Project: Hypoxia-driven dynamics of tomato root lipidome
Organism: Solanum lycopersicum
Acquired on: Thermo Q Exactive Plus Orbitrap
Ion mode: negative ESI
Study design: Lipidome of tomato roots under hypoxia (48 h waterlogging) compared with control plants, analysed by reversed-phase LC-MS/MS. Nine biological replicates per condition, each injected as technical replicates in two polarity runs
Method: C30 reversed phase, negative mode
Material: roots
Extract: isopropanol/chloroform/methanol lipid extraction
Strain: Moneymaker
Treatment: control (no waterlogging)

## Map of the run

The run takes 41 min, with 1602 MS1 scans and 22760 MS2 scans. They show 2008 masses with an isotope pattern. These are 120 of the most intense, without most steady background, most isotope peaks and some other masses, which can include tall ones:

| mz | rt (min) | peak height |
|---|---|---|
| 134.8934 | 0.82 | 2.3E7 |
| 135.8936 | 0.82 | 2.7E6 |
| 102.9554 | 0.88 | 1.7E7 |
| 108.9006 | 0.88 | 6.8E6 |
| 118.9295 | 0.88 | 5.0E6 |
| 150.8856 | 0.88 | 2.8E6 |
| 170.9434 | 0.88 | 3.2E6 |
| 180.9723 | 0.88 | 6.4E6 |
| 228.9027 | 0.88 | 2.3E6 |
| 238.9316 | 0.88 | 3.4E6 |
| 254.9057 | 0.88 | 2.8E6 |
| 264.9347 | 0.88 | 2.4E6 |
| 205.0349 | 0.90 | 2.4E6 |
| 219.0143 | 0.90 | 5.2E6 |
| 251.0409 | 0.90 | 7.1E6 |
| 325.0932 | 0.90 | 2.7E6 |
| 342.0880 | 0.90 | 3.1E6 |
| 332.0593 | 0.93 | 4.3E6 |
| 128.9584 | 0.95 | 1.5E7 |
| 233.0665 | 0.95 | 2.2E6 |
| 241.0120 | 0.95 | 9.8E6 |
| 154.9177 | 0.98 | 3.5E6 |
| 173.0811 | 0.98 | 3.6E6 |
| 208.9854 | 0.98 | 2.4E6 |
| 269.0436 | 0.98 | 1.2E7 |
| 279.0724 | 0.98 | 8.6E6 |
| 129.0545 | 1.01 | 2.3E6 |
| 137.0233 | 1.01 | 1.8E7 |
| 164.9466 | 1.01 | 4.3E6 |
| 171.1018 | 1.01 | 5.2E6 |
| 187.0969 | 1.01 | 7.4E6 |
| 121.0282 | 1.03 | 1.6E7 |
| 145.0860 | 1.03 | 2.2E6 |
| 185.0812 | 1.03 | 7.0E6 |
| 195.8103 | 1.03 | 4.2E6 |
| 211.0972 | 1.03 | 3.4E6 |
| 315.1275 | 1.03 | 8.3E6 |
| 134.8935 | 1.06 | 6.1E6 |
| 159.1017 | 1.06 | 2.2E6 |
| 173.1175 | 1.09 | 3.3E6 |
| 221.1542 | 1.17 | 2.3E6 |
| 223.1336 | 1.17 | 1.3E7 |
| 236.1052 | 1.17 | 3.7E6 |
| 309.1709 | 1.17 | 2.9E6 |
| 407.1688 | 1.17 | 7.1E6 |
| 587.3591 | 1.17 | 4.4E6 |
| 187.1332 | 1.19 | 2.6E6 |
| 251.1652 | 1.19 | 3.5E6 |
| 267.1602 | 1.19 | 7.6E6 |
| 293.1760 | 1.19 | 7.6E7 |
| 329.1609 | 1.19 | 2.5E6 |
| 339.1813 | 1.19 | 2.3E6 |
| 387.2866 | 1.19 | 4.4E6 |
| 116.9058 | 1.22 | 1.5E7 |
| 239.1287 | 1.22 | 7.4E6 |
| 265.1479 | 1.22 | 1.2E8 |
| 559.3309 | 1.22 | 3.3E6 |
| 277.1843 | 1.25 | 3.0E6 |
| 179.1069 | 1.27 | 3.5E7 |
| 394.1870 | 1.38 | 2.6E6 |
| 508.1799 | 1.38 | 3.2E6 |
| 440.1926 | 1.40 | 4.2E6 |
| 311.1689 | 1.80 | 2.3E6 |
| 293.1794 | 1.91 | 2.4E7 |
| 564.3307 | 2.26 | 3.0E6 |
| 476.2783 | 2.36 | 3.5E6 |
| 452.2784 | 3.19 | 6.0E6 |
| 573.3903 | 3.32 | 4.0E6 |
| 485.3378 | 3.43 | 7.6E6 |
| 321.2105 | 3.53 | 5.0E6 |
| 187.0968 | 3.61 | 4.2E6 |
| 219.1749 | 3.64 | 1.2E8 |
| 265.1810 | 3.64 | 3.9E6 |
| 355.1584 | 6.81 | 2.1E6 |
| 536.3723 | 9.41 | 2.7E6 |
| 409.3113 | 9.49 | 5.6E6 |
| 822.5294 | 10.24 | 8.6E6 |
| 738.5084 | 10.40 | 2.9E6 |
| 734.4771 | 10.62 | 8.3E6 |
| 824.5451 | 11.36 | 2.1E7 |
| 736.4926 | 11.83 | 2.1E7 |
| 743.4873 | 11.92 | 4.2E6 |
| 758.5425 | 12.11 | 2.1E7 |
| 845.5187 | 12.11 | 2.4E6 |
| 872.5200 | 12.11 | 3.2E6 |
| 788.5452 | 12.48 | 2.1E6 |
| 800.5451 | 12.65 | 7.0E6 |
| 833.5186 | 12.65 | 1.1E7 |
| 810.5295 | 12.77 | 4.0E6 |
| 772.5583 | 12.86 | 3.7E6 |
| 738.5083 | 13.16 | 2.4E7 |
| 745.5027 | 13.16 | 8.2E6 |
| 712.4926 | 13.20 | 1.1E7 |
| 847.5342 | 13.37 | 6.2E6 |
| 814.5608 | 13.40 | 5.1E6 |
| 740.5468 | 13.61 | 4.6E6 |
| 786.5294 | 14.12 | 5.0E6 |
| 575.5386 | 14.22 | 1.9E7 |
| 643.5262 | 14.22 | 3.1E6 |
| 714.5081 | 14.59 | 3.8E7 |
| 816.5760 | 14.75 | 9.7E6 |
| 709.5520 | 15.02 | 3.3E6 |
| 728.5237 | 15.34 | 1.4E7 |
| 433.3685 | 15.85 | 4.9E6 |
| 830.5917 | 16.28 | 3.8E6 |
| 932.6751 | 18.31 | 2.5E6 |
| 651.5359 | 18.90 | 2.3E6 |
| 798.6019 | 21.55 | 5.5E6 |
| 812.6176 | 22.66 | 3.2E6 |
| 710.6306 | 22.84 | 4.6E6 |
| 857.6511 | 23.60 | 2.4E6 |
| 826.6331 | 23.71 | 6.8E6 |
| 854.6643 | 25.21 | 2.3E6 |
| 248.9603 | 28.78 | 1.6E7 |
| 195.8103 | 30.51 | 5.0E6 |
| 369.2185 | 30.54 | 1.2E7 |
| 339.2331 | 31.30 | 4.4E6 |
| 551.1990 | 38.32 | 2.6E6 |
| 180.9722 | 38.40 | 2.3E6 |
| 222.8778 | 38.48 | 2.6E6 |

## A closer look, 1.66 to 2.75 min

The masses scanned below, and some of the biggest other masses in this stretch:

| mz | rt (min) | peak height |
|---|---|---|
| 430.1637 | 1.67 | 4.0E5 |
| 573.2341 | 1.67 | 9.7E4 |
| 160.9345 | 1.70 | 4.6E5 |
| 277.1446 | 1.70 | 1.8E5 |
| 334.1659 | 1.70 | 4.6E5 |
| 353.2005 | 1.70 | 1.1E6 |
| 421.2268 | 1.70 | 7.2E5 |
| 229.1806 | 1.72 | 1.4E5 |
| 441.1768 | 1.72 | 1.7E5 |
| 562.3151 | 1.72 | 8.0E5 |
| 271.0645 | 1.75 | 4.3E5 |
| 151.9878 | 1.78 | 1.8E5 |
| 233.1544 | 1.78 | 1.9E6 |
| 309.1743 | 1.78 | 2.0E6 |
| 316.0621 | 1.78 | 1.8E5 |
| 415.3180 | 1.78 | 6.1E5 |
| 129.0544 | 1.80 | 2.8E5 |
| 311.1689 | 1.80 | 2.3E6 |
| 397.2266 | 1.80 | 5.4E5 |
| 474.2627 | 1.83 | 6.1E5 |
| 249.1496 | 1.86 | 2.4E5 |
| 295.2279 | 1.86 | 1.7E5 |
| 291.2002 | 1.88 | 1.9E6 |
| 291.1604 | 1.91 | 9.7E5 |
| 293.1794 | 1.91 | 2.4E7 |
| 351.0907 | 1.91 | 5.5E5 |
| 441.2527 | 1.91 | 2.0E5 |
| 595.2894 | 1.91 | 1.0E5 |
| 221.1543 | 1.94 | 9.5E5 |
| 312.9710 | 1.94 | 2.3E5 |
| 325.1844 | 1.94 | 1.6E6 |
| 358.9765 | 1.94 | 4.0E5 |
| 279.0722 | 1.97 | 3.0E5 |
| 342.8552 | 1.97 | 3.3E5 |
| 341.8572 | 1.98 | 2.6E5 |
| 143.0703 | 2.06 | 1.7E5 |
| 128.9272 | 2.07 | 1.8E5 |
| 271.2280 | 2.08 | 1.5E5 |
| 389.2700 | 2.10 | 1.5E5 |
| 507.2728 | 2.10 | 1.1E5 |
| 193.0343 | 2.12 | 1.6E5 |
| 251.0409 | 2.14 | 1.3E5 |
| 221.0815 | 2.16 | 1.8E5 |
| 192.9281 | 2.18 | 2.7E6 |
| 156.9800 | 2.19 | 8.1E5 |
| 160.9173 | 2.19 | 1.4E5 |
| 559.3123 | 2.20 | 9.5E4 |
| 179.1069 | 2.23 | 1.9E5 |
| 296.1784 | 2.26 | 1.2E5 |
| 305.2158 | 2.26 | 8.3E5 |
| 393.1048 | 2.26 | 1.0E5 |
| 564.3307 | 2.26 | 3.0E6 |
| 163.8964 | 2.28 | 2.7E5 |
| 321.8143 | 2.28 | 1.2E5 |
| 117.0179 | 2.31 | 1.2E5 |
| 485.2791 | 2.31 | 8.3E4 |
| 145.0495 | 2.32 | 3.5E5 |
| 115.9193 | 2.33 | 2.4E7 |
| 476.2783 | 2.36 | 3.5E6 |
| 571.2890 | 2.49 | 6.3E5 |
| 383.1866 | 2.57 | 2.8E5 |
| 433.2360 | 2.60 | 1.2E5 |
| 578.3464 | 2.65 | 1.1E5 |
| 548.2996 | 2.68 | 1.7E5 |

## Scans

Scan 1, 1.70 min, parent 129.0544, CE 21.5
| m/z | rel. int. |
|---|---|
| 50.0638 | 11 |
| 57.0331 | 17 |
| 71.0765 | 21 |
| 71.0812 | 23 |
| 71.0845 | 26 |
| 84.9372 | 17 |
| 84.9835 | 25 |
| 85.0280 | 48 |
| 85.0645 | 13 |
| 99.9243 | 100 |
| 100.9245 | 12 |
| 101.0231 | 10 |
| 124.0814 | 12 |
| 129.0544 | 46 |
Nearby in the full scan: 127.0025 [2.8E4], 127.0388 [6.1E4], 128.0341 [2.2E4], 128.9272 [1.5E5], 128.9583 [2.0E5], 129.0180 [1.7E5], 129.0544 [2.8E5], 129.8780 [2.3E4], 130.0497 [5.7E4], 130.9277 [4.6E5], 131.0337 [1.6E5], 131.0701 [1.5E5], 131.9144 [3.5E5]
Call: Formula: undetermined. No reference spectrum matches. The spectrum may be mixed.

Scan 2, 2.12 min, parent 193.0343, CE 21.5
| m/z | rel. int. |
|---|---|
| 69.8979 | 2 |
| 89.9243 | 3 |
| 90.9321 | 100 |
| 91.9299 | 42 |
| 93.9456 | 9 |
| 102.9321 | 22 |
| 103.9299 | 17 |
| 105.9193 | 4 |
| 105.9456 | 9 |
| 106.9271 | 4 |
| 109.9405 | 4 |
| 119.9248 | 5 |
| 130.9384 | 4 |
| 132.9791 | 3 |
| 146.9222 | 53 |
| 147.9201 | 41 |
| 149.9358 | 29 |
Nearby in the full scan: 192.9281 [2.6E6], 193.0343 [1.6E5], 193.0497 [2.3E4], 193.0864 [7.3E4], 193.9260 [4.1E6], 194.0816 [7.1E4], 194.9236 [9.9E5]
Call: Reads as inorganic or metal-containing ion. Confidence 0.80. The spectrum may be mixed.

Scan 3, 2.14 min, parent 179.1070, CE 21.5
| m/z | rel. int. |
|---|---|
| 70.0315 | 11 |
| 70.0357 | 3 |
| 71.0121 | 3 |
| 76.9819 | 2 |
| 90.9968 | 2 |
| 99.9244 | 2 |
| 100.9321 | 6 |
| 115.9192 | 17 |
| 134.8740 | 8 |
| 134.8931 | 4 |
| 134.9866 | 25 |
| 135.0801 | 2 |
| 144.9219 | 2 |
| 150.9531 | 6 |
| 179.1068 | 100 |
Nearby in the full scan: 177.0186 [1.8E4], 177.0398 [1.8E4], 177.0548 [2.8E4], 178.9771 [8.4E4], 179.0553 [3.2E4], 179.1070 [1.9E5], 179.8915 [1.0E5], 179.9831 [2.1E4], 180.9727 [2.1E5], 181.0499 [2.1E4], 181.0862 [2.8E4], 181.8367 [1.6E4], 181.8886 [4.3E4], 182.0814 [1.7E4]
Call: Reads as inorganic or metal-containing ion. Confidence 0.80.

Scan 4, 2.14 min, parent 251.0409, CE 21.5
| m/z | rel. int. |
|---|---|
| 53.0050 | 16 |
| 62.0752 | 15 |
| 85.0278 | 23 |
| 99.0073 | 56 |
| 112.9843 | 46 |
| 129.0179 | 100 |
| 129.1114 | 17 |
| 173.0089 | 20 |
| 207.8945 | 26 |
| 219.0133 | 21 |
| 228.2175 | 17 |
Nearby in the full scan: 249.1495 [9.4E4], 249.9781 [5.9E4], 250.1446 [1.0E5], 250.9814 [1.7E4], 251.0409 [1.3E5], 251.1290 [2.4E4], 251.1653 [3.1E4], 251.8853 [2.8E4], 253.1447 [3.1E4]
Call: The ion is C8H11O9-.

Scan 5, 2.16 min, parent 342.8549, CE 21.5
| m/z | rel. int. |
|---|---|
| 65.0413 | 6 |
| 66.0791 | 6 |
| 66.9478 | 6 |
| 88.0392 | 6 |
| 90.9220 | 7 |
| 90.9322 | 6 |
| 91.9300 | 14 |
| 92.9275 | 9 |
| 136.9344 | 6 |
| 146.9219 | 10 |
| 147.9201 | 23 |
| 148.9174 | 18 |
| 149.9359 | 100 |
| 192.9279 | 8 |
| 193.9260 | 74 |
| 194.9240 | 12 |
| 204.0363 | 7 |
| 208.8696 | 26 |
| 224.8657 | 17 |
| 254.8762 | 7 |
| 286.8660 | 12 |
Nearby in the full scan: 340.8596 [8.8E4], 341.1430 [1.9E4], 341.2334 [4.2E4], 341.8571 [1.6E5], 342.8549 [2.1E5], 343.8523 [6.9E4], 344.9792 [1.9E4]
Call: Reads as inorganic or metal-containing ion. Confidence 0.80.

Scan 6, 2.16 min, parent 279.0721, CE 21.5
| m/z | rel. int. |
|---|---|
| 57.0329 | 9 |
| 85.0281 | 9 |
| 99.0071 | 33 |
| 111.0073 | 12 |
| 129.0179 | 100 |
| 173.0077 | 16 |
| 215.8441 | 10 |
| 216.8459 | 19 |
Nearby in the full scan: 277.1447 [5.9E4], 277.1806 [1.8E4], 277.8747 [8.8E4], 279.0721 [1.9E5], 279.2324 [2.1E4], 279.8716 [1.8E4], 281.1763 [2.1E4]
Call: The ion is C10H15O9-. This scan alone may not settle the call.

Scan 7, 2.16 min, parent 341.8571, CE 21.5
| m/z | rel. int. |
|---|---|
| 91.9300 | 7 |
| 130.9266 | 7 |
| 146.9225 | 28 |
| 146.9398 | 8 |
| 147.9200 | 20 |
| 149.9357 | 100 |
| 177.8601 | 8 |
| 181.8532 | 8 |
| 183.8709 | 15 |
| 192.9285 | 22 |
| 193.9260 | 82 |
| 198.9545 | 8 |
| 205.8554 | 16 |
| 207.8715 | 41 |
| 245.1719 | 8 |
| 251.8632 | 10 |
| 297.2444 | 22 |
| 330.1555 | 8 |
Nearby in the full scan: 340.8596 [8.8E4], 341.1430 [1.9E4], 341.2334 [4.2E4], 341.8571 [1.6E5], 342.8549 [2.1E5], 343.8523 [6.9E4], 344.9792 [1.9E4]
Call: Reads as inorganic or metal-containing ion. Confidence 0.80.

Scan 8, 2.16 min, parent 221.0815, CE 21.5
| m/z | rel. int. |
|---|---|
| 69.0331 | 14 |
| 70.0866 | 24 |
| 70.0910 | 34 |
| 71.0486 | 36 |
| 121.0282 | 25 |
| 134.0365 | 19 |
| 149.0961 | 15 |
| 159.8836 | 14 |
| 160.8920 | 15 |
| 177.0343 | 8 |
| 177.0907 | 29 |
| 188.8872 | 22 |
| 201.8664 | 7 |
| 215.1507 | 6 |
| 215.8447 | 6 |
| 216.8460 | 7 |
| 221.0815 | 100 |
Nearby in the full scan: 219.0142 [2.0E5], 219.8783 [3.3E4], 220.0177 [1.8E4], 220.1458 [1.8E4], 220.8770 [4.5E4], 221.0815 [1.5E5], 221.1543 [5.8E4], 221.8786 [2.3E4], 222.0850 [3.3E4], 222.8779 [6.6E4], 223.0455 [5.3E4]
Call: Tentatively Monobutyl phthalate, CCCCOC(=O)c1ccccc1C(=O)O (C12H14O4, [M-H]-).

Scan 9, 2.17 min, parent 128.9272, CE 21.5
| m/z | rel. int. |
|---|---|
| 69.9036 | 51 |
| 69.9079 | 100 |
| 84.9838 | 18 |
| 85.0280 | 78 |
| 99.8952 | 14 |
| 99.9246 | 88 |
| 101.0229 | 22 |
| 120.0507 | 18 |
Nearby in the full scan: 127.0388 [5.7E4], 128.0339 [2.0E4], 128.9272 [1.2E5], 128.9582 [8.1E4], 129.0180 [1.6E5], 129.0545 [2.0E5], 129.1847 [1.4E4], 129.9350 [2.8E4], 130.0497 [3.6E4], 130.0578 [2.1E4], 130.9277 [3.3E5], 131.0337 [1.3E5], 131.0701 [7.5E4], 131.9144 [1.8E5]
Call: Reads as inorganic or metal-containing ion. Confidence 0.80. The spectrum may be mixed.

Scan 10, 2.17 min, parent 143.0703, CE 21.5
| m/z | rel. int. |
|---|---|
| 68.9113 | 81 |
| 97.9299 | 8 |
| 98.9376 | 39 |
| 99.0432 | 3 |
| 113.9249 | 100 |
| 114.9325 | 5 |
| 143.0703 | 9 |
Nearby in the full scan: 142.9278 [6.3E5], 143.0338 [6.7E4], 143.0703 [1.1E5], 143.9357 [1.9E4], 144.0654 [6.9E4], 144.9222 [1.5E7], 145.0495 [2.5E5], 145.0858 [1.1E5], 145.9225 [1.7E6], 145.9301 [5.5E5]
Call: Reads as inorganic or metal-containing ion. This scan alone may not settle the call. Confidence 0.78. The spectrum may be mixed.

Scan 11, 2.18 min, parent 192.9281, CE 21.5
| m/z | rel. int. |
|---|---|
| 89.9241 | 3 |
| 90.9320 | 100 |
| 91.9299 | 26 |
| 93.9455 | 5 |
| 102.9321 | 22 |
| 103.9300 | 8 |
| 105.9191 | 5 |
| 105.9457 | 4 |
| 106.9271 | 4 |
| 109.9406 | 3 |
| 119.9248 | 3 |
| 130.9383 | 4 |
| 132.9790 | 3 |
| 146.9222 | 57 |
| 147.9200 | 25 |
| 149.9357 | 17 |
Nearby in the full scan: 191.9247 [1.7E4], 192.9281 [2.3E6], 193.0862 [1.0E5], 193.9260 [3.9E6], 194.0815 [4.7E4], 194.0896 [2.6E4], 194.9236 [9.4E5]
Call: Reads as inorganic or metal-containing ion. Confidence 0.80.

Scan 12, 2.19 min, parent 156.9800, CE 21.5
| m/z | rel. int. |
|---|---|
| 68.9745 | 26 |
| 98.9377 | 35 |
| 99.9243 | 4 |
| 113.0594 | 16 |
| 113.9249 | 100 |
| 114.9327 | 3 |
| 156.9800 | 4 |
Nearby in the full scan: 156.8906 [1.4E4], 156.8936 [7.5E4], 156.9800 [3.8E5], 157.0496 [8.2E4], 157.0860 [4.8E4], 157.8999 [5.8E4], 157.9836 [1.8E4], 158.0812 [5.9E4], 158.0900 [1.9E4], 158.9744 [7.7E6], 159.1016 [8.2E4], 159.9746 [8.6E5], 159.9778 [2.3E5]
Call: Reads as inorganic or metal-containing ion. Confidence 0.80.

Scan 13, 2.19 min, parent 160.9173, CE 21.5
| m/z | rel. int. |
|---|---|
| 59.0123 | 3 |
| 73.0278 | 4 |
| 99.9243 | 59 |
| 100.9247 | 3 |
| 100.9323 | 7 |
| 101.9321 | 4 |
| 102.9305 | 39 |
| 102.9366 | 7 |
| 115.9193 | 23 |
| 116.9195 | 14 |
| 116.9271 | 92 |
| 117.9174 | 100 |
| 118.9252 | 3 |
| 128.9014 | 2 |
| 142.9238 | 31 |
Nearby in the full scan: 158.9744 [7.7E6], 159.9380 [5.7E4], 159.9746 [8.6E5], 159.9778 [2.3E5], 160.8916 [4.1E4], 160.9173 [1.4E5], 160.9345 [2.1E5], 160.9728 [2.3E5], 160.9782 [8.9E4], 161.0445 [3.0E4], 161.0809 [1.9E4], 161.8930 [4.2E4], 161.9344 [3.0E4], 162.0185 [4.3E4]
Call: Reads as inorganic or metal-containing ion. Confidence 0.80. The spectrum may be mixed.

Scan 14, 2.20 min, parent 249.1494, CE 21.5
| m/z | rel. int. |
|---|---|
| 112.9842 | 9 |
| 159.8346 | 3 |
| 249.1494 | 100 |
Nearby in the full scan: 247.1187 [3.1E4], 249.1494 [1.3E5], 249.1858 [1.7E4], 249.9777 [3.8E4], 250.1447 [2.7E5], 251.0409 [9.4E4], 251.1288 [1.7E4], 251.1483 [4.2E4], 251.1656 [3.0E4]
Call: Tentative composition C15H21O3-. This ion alone may not settle the call.

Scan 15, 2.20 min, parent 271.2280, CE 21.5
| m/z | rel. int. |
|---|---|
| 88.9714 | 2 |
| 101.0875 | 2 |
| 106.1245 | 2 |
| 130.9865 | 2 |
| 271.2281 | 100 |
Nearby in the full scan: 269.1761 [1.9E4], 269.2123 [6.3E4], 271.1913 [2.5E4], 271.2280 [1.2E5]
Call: Tentative composition C16H31O3-.

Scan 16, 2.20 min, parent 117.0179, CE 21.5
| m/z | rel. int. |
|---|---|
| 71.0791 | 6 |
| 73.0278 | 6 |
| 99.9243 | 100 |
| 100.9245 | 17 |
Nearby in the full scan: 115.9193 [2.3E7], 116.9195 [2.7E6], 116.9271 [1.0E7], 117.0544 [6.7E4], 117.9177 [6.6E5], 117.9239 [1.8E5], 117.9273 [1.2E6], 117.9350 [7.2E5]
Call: Reads as inorganic or metal-containing ion. Confidence 0.80. The spectrum may be mixed.

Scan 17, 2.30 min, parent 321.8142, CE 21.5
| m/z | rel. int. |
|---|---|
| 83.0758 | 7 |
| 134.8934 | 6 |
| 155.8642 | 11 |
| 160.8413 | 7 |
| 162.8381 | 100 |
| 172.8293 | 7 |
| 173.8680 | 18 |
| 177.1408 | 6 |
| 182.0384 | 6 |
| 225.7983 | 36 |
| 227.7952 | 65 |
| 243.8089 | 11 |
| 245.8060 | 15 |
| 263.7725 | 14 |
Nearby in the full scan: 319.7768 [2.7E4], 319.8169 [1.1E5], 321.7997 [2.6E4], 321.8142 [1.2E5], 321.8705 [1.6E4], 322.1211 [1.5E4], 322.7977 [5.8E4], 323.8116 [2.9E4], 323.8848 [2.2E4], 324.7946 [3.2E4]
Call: Reads as inorganic or metal-containing ion. Confidence 0.80.

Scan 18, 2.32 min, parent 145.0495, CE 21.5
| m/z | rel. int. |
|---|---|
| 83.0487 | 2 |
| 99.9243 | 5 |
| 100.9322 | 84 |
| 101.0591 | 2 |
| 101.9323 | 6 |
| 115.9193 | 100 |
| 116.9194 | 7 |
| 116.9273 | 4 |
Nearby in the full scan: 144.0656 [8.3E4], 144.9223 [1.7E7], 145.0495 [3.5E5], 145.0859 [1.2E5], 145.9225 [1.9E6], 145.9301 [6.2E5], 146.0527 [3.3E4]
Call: Reads as inorganic or metal-containing ion. Confidence 0.80. The spectrum may be mixed.

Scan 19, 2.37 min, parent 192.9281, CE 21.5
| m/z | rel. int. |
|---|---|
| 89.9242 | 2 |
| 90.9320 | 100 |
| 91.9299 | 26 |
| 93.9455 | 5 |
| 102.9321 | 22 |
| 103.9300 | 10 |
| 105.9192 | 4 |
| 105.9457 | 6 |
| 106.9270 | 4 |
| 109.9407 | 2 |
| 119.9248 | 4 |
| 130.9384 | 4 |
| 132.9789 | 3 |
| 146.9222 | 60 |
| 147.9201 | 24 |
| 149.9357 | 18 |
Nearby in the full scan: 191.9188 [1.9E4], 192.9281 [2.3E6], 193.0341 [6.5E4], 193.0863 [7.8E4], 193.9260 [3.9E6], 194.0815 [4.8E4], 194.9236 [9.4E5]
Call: Reads as inorganic or metal-containing ion. Confidence 0.80.

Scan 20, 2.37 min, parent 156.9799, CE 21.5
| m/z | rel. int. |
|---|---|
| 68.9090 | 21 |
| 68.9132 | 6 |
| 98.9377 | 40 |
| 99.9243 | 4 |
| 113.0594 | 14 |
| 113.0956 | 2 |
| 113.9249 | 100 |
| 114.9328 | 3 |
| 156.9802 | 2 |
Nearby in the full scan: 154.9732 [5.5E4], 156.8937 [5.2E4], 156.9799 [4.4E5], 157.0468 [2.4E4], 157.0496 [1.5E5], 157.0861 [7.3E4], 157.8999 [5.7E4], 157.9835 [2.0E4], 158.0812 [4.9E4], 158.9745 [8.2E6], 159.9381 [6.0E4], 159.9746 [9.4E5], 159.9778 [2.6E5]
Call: Reads as inorganic or metal-containing ion. Confidence 0.80.

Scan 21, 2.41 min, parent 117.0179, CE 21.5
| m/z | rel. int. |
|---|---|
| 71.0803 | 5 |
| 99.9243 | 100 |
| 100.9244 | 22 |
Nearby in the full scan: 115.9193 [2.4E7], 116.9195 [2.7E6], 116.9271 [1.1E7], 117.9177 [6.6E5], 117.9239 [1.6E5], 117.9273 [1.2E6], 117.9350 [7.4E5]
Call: Reads as inorganic or metal-containing ion. Confidence 0.80. The spectrum may be mixed.

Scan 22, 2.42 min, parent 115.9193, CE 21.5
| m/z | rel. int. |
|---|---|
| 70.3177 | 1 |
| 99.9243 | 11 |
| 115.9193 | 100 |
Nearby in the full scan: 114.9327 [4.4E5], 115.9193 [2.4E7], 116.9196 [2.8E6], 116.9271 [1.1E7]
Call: Reads as inorganic or metal-containing ion. This scan alone may not settle the call. Confidence 0.78.

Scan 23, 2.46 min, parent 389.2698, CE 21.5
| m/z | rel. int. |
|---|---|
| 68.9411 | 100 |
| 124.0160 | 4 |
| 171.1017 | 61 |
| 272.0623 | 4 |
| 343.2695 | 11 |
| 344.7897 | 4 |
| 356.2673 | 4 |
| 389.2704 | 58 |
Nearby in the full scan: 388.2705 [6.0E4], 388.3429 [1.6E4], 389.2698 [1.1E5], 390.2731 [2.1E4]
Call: Tentative composition C24H37O4-. This scan alone may not settle the call.

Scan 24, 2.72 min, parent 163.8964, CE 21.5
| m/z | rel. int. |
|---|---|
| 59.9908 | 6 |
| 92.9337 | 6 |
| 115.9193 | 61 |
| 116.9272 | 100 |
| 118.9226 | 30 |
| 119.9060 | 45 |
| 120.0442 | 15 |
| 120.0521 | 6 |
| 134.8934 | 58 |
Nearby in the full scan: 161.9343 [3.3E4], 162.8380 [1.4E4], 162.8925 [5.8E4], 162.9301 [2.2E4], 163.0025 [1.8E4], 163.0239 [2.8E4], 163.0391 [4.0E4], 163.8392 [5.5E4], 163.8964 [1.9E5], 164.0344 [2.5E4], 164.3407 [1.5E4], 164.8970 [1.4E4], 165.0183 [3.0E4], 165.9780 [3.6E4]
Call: Reads as inorganic or metal-containing ion. Confidence 0.80.

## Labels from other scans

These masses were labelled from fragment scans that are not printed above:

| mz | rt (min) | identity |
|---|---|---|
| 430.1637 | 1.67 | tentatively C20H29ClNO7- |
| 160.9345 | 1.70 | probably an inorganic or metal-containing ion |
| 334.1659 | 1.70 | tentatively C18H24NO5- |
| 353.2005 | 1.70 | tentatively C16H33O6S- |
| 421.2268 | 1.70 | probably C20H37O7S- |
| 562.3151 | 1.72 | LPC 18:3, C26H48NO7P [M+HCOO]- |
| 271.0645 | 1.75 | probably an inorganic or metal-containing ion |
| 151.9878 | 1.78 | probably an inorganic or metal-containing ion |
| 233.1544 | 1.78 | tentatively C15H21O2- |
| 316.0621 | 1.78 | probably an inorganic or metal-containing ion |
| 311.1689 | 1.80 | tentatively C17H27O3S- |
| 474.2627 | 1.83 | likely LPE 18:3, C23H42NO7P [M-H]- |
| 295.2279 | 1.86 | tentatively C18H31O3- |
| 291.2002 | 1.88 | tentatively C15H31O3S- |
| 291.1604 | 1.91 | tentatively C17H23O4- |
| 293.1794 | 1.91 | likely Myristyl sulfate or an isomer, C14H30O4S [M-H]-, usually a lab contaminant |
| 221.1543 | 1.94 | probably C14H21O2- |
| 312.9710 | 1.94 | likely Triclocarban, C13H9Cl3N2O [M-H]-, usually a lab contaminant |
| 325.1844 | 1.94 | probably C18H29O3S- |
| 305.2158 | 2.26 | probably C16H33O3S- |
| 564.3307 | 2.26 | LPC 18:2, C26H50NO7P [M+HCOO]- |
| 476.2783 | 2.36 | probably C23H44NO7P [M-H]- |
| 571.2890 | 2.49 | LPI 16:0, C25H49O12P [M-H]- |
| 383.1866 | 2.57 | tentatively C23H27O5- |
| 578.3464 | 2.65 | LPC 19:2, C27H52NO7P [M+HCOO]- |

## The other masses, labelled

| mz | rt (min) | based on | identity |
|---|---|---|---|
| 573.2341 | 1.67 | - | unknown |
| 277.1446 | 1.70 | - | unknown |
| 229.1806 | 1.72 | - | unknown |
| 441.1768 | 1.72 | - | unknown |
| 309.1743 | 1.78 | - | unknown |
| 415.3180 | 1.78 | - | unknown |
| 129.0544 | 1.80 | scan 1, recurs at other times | unknown (perhaps background, or a peak's tail) |
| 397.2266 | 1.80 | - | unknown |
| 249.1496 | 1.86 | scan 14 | tentatively C15H21O3- |
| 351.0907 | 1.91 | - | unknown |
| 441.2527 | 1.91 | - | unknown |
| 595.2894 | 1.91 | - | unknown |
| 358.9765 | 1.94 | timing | probably [M+HCOO]- of the molecule that gives 312.9710 (likely Triclocarban), usually a lab contaminant |
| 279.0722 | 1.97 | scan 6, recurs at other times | probably C10H15O9- (perhaps background, or a peak's tail) |
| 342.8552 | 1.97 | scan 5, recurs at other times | probably an inorganic or metal-containing ion (perhaps background, or a peak's tail) |
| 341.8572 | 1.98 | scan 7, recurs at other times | probably an inorganic or metal-containing ion (perhaps background, or a peak's tail) |
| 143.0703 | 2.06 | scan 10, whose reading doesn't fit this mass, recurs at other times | unknown (perhaps background, or a peak's tail) |
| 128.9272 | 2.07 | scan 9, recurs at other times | probably an inorganic or metal-containing ion (perhaps background, or a peak's tail) |
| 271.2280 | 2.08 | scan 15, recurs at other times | tentatively C16H31O3- (perhaps background, or a peak's tail) |
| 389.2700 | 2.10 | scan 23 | tentatively C24H37O4- |
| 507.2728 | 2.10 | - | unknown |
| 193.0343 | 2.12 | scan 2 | probably an inorganic or metal-containing ion |
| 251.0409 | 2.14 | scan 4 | probably C8H11O9- |
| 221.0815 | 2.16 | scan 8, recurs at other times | tentatively Monobutyl phthalate, C12H14O4 [M-H]-, usually a lab contaminant (perhaps background, or a peak's tail) |
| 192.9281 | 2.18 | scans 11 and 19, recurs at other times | probably an inorganic or metal-containing ion (perhaps background, or a peak's tail) |
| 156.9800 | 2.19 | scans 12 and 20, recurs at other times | probably an inorganic or metal-containing ion (perhaps background, or a peak's tail) |
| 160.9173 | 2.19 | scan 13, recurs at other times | probably an inorganic or metal-containing ion (perhaps background, or a peak's tail) |
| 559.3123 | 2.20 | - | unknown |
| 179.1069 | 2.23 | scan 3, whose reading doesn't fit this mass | unknown |
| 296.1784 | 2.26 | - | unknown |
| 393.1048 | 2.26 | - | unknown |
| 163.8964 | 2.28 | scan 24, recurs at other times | probably an inorganic or metal-containing ion (perhaps background, or a peak's tail) |
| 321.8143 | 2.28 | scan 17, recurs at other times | probably an inorganic or metal-containing ion (perhaps background, or a peak's tail) |
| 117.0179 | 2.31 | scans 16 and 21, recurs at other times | probably an inorganic or metal-containing ion (perhaps background, or a peak's tail) |
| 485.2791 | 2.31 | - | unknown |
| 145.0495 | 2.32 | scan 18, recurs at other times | probably an inorganic or metal-containing ion (perhaps background, or a peak's tail) |
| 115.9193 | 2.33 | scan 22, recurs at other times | probably an inorganic or metal-containing ion (perhaps background, or a peak's tail) |
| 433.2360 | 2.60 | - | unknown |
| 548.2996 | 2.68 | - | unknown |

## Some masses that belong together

- At 1.94 min, 2 masses probably come from one molecule, likely Triclocarban (C13H9Cl3N2O), usually a lab contaminant: 312.9710 [M-H]- and 358.9765 [M+HCOO]-.